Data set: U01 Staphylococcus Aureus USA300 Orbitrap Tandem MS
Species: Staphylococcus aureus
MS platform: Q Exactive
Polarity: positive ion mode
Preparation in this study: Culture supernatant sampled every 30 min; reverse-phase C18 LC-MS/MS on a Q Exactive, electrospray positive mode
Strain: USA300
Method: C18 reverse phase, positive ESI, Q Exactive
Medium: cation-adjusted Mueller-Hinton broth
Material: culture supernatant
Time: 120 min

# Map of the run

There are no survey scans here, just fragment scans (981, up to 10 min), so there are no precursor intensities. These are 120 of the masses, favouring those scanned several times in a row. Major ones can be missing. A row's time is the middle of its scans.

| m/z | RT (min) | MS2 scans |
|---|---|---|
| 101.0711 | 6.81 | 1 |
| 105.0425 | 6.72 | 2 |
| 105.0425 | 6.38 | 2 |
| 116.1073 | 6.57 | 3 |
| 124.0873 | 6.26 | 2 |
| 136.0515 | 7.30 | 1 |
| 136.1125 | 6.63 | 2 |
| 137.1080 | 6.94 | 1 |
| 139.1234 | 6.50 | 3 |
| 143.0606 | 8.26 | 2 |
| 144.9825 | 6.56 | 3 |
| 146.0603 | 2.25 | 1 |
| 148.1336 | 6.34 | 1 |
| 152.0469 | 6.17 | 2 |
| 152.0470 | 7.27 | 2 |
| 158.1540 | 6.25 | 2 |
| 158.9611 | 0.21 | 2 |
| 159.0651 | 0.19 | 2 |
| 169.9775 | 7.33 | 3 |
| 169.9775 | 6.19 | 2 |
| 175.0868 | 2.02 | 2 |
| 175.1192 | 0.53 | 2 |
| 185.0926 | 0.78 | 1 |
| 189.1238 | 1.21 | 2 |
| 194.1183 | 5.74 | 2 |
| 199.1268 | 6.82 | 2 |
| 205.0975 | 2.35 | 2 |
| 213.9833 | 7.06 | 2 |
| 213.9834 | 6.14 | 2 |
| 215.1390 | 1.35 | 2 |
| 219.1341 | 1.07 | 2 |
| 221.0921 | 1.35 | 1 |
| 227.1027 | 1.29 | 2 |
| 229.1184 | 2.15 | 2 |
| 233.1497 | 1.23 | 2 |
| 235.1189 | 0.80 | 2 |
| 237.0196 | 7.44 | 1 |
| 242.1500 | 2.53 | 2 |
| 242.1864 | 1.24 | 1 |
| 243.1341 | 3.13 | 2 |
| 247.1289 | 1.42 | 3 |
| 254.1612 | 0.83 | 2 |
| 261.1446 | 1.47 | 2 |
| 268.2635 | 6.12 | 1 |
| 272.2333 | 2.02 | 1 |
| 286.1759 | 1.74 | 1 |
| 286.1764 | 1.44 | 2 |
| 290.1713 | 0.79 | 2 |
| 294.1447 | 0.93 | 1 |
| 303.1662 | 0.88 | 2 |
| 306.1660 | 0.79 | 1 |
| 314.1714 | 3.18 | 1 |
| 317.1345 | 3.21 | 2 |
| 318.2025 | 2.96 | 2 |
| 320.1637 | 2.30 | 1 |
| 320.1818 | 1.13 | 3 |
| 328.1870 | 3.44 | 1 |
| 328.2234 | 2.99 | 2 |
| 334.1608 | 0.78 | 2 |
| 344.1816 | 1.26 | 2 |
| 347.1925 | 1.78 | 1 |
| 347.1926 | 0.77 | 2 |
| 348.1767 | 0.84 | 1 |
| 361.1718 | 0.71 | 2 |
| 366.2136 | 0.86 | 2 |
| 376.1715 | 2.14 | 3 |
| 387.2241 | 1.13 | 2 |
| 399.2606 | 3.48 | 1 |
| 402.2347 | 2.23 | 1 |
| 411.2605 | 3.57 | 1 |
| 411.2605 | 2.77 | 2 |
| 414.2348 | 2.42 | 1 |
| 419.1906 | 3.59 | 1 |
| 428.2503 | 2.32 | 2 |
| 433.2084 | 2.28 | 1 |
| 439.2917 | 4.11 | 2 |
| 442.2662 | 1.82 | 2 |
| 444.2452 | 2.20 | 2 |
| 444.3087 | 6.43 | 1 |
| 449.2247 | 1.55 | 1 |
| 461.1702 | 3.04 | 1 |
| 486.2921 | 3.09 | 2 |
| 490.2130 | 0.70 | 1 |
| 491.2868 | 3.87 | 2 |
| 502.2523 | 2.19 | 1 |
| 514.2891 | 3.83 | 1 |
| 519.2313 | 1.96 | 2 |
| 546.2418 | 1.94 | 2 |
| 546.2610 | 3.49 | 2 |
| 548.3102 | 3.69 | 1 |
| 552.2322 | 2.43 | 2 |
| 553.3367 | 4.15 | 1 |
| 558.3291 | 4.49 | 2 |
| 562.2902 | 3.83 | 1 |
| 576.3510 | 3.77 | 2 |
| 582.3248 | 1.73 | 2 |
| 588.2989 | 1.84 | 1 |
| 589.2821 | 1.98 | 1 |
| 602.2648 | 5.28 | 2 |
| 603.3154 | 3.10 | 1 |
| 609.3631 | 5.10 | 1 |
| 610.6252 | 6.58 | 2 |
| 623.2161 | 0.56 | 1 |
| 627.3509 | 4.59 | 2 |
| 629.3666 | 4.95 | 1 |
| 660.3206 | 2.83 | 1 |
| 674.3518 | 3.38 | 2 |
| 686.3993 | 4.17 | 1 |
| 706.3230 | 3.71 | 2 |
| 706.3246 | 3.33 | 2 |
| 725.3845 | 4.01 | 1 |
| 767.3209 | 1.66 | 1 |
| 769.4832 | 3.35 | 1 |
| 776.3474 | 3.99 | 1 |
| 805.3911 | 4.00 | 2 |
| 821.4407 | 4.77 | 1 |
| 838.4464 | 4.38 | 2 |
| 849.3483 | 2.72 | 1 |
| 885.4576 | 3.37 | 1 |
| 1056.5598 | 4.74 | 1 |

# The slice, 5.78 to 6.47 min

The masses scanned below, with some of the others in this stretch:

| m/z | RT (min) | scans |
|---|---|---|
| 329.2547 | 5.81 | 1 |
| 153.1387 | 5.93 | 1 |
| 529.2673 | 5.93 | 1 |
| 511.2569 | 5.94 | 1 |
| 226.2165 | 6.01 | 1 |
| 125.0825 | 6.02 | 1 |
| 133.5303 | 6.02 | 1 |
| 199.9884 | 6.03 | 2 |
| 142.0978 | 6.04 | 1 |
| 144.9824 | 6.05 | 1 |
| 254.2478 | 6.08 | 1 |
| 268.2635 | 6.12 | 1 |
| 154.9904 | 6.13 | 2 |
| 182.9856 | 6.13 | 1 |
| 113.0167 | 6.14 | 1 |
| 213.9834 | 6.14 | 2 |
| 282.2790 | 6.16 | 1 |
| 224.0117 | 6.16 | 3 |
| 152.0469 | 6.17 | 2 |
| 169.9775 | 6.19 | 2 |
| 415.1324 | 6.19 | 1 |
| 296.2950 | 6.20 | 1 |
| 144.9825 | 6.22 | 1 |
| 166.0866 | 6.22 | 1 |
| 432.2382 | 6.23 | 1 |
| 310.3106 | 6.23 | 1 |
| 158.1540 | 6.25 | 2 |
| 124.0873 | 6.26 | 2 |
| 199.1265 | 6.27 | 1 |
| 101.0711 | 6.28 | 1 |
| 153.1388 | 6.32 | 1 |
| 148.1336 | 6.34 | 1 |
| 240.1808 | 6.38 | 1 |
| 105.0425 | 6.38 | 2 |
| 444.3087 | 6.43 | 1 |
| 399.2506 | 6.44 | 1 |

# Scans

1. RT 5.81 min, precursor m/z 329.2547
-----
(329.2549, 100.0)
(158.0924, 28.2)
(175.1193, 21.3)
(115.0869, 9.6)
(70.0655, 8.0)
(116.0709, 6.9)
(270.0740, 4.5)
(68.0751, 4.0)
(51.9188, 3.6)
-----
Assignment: Likely formula C16H32N4O3 ([M+H]+, ion C16H33N4O3+). Confidence 0.95.
Peaks:
- m/z 329.2549 C16H33N4O3+ precursor
- m/z 175.1193 C6H15N4O2+
- m/z 158.0924 C6H12N3O2+
- m/z 116.0709 C5H10NO2+
- m/z 115.0869 C5H11N2O+
- m/z 70.0655 C4H8N+

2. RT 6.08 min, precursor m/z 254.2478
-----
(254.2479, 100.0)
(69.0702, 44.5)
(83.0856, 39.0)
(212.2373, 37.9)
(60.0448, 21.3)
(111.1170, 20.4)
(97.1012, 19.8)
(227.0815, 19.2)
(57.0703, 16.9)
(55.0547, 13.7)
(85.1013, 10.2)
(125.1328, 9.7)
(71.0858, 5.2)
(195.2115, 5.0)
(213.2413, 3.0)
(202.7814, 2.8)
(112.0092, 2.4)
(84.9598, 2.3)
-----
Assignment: Ion formula C16H32NO+; adduct and structure open. Confidence 1.00.
Peaks:
- m/z 254.2479 C16H32NO+ precursor
- m/z 212.2373 C14H30N+ (loss of C2H2O)
- m/z 195.2115 C14H27+ (loss of C2H5NO)
- m/z 125.1328 C9H17+
- m/z 111.1170 C8H15+
- m/z 97.1012 C7H13+
- m/z 85.1013 C6H13+
- m/z 83.0856 C6H11+
- m/z 71.0858 C5H11+
- m/z 69.0702 C5H9+
- m/z 60.0448 C2H6NO+
- m/z 57.0703 C4H9+
- m/z 55.0547 C4H7+

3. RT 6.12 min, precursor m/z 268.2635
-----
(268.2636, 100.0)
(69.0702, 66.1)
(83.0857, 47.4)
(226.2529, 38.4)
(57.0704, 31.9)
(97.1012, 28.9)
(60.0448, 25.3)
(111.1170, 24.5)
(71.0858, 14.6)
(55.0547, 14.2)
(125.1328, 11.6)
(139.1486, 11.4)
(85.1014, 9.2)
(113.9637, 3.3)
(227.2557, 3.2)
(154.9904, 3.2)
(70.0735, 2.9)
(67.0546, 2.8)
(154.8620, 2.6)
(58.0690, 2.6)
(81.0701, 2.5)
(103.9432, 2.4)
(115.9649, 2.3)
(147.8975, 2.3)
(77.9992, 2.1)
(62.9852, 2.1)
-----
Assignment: Likely formula C17H33NO ([M+H]+, ion C17H34NO+). Confidence 0.77.
Peaks:
- m/z 268.2636 C17H34NO+ precursor
- m/z 226.2529 C15H32N+ (loss of C2H2O)
- m/z 139.1486 C10H19+
- m/z 125.1328 C9H17+
- m/z 111.1170 C8H15+
- m/z 97.1012 C7H13+
- m/z 85.1014 C6H13+
- m/z 83.0857 C6H11+
- m/z 71.0858 C5H11+
- m/z 69.0702 C5H9+
- m/z 67.0546 C5H7+
- m/z 60.0448 C2H6NO+
- m/z 57.0704 C4H9+
- m/z 55.0547 C4H7+
Chance of each structure for C17H33NO [M+H]+:
- 0.26 N-[(E)-pentadec-2-enyl]acetamide, CCCCCCCCCCCCC=CCNC(C)=O
- 0.74 something else

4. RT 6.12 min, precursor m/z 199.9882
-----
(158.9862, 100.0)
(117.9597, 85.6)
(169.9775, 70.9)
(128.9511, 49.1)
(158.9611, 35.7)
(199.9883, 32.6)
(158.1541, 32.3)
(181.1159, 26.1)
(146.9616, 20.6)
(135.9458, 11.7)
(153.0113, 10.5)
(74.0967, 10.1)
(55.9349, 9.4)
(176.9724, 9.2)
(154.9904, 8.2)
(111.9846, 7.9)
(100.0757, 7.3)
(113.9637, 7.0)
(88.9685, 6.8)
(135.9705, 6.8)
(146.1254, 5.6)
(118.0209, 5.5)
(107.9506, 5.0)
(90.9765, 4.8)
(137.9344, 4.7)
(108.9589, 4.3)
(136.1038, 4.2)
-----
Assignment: Reads as inorganic or metal-containing ion. Confidence 0.80.

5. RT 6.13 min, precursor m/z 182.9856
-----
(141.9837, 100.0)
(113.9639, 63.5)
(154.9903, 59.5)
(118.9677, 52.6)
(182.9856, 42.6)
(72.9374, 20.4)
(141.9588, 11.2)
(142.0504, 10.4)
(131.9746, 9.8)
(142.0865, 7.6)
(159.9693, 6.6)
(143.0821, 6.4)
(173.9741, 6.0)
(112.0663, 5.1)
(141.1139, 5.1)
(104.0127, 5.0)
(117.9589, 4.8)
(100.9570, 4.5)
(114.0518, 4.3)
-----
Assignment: Reads as inorganic or metal-containing ion. Confidence 0.80.

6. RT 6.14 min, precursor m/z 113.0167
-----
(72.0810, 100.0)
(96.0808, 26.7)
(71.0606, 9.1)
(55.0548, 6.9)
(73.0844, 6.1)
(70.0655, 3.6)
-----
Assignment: Unknown.

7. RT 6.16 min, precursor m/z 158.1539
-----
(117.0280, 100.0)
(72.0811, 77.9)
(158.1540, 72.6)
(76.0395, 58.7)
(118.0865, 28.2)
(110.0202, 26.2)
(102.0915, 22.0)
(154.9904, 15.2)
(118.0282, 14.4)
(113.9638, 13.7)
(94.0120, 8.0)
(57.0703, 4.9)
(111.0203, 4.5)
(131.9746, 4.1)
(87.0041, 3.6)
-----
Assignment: Likely formula C9H19NO ([M+H]+, ion C9H20NO+). Much of the strong signal is not assigned to this ion.

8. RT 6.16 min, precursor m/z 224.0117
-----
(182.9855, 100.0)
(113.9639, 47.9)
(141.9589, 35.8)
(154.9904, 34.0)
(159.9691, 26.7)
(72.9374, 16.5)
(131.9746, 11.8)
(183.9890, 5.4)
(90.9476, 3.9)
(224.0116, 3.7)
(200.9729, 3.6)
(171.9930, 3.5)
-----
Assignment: Reads as inorganic or metal-containing ion. Confidence 0.80.

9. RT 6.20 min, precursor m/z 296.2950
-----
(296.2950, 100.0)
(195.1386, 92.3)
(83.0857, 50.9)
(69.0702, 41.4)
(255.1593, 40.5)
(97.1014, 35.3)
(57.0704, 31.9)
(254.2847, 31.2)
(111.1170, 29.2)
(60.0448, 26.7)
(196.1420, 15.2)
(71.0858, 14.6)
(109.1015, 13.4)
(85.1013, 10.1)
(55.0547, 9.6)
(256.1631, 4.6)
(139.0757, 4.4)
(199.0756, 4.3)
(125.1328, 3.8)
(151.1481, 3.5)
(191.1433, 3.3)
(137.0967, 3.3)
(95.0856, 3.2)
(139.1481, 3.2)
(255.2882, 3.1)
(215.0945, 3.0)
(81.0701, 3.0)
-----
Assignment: Best ion formula, uncertain: C19H38NO+. Confidence 0.51.
Peaks:
- m/z 296.2950 C19H38NO+ precursor
- m/z 254.2847 C17H36N+ (loss of C2H2O)
- m/z 125.1328 C9H17+
- m/z 111.1170 C8H15+
- m/z 109.1015 C8H13+
- m/z 97.1014 C7H13+
- m/z 85.1013 C6H13+
- m/z 83.0857 C6H11+
- m/z 71.0858 C5H11+
- m/z 69.0702 C5H9+
- m/z 60.0448 C2H6NO+
- m/z 57.0704 C4H9+
- m/z 55.0547 C4H7+

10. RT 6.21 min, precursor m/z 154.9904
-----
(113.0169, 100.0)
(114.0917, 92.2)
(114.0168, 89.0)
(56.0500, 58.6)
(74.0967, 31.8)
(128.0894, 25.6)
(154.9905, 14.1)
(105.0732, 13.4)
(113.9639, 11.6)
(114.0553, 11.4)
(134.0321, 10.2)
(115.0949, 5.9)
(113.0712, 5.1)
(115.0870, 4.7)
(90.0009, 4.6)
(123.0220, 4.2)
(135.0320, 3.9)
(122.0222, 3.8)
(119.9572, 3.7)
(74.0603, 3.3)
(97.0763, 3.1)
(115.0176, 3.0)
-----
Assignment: Unknown.

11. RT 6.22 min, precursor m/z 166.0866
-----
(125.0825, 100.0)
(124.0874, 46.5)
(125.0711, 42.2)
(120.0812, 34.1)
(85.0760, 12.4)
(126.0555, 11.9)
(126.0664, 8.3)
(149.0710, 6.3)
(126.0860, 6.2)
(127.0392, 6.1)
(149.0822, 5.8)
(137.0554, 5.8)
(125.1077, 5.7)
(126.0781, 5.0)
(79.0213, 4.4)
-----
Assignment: Likely formula C9H11NO2 ([M+H]+, ion C9H12NO2+).

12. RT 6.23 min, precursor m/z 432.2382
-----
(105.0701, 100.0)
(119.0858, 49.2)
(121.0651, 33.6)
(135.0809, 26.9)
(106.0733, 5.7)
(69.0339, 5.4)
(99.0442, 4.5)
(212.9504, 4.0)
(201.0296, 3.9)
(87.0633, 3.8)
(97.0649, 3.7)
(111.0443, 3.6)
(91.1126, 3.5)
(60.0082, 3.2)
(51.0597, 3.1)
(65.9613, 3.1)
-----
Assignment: Best ion formula, uncertain: C24H34NO6+. Confidence 0.86.
Peaks:
- m/z 135.0809 C9H11O+
- m/z 121.0651 C8H9O+
- m/z 119.0858 C9H11+
- m/z 105.0701 C8H9+
- m/z 99.0442 C5H7O2+
- m/z 69.0339 C4H5O+

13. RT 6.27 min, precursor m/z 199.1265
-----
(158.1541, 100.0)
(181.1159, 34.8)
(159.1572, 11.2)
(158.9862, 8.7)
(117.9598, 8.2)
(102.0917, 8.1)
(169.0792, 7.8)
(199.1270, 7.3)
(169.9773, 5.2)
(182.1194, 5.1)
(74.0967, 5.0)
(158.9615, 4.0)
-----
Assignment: Losses from the precursor: H2O to 181.1159.

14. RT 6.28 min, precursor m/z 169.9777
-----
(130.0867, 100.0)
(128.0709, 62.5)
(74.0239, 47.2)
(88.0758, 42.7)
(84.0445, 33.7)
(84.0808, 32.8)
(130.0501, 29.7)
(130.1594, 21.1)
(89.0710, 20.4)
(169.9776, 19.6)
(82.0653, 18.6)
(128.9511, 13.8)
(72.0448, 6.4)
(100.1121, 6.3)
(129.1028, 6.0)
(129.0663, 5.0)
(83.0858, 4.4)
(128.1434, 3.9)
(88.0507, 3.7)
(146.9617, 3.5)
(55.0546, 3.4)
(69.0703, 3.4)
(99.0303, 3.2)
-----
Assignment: Not annotated.

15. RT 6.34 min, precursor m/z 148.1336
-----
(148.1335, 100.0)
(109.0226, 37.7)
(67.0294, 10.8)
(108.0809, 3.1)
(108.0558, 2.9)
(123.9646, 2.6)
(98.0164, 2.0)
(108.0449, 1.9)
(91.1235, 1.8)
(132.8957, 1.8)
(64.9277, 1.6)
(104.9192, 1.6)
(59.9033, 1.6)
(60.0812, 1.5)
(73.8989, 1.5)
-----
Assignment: Unassigned.

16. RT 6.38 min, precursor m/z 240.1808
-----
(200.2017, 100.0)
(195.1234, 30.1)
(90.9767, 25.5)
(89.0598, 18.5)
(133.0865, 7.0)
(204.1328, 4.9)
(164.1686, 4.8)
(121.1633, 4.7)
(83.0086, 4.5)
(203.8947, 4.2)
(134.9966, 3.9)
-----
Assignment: Best ion formula, uncertain: C10H26NO5+. The call may need more than this one scan. Much of the strong signal is not assigned to this ion.

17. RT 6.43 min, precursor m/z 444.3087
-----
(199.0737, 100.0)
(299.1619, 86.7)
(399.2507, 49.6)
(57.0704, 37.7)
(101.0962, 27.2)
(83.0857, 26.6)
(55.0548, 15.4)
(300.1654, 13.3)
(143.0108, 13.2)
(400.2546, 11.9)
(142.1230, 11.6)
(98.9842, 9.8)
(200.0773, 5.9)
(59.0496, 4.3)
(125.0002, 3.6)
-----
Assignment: Likely formula C20H43O7P ([M+NH4]+, ion C20H47NO7P+). Confidence 0.88. Likely class: Organic phosphoric acids and derivatives.
Peaks:
- m/z 399.2507 C18H40O7P+ (loss of C2H7N)
- m/z 299.1619 C12H28O6P+
- m/z 199.0737 C6H16O5P+
- m/z 143.0108 C2H8O5P+
- m/z 101.0962 C6H13O+
- m/z 98.9842 H4O4P+
- m/z 83.0857 C6H11+
- m/z 59.0496 C3H7O+
- m/z 57.0704 C4H9+
- m/z 55.0548 C4H7+

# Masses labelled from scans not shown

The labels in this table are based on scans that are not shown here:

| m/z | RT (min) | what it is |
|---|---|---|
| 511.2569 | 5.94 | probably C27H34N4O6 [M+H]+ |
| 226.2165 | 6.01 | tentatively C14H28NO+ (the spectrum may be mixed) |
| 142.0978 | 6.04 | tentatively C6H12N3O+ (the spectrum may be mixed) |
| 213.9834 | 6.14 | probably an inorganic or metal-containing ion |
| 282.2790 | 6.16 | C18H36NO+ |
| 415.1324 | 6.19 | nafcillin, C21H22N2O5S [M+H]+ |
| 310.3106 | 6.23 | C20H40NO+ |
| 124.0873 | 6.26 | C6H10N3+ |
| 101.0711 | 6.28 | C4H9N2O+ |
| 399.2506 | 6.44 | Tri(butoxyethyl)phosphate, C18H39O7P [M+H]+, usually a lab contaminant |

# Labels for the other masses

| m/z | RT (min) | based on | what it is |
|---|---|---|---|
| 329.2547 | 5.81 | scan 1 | probably C16H32N4O3 [M+H]+ |
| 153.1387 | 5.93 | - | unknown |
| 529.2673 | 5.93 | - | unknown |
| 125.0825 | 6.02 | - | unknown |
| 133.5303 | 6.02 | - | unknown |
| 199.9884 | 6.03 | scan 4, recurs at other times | probably an inorganic or metal-containing ion (perhaps background, or a peak's tail) |
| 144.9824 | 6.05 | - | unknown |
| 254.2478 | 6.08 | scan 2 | C16H32NO+ |
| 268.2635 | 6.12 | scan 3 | probably C17H33NO [M+H]+ |
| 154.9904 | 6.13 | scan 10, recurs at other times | unknown (perhaps background, or a peak's tail) |
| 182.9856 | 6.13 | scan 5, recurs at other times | probably an inorganic or metal-containing ion (perhaps background, or a peak's tail) |
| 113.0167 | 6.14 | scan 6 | unknown |
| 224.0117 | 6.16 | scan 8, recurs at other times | probably an inorganic or metal-containing ion (perhaps background, or a peak's tail) |
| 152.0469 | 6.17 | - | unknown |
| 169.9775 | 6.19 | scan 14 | unknown |
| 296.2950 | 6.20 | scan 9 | tentatively C19H38NO+ |
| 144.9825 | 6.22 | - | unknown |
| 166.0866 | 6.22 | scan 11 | probably C9H11NO2 [M+H]+ |
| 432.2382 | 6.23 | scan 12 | tentatively C24H34NO6+ |
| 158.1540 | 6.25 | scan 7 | probably C9H19NO [M+H]+ (the spectrum may be mixed) |
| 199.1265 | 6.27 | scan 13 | unknown |
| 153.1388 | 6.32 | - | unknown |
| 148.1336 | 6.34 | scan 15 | unknown |
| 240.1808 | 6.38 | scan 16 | tentatively C10H26NO5+ (the spectrum may be mixed) |
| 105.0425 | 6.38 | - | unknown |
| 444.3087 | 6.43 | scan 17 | probably C20H43O7P [M+NH4]+ |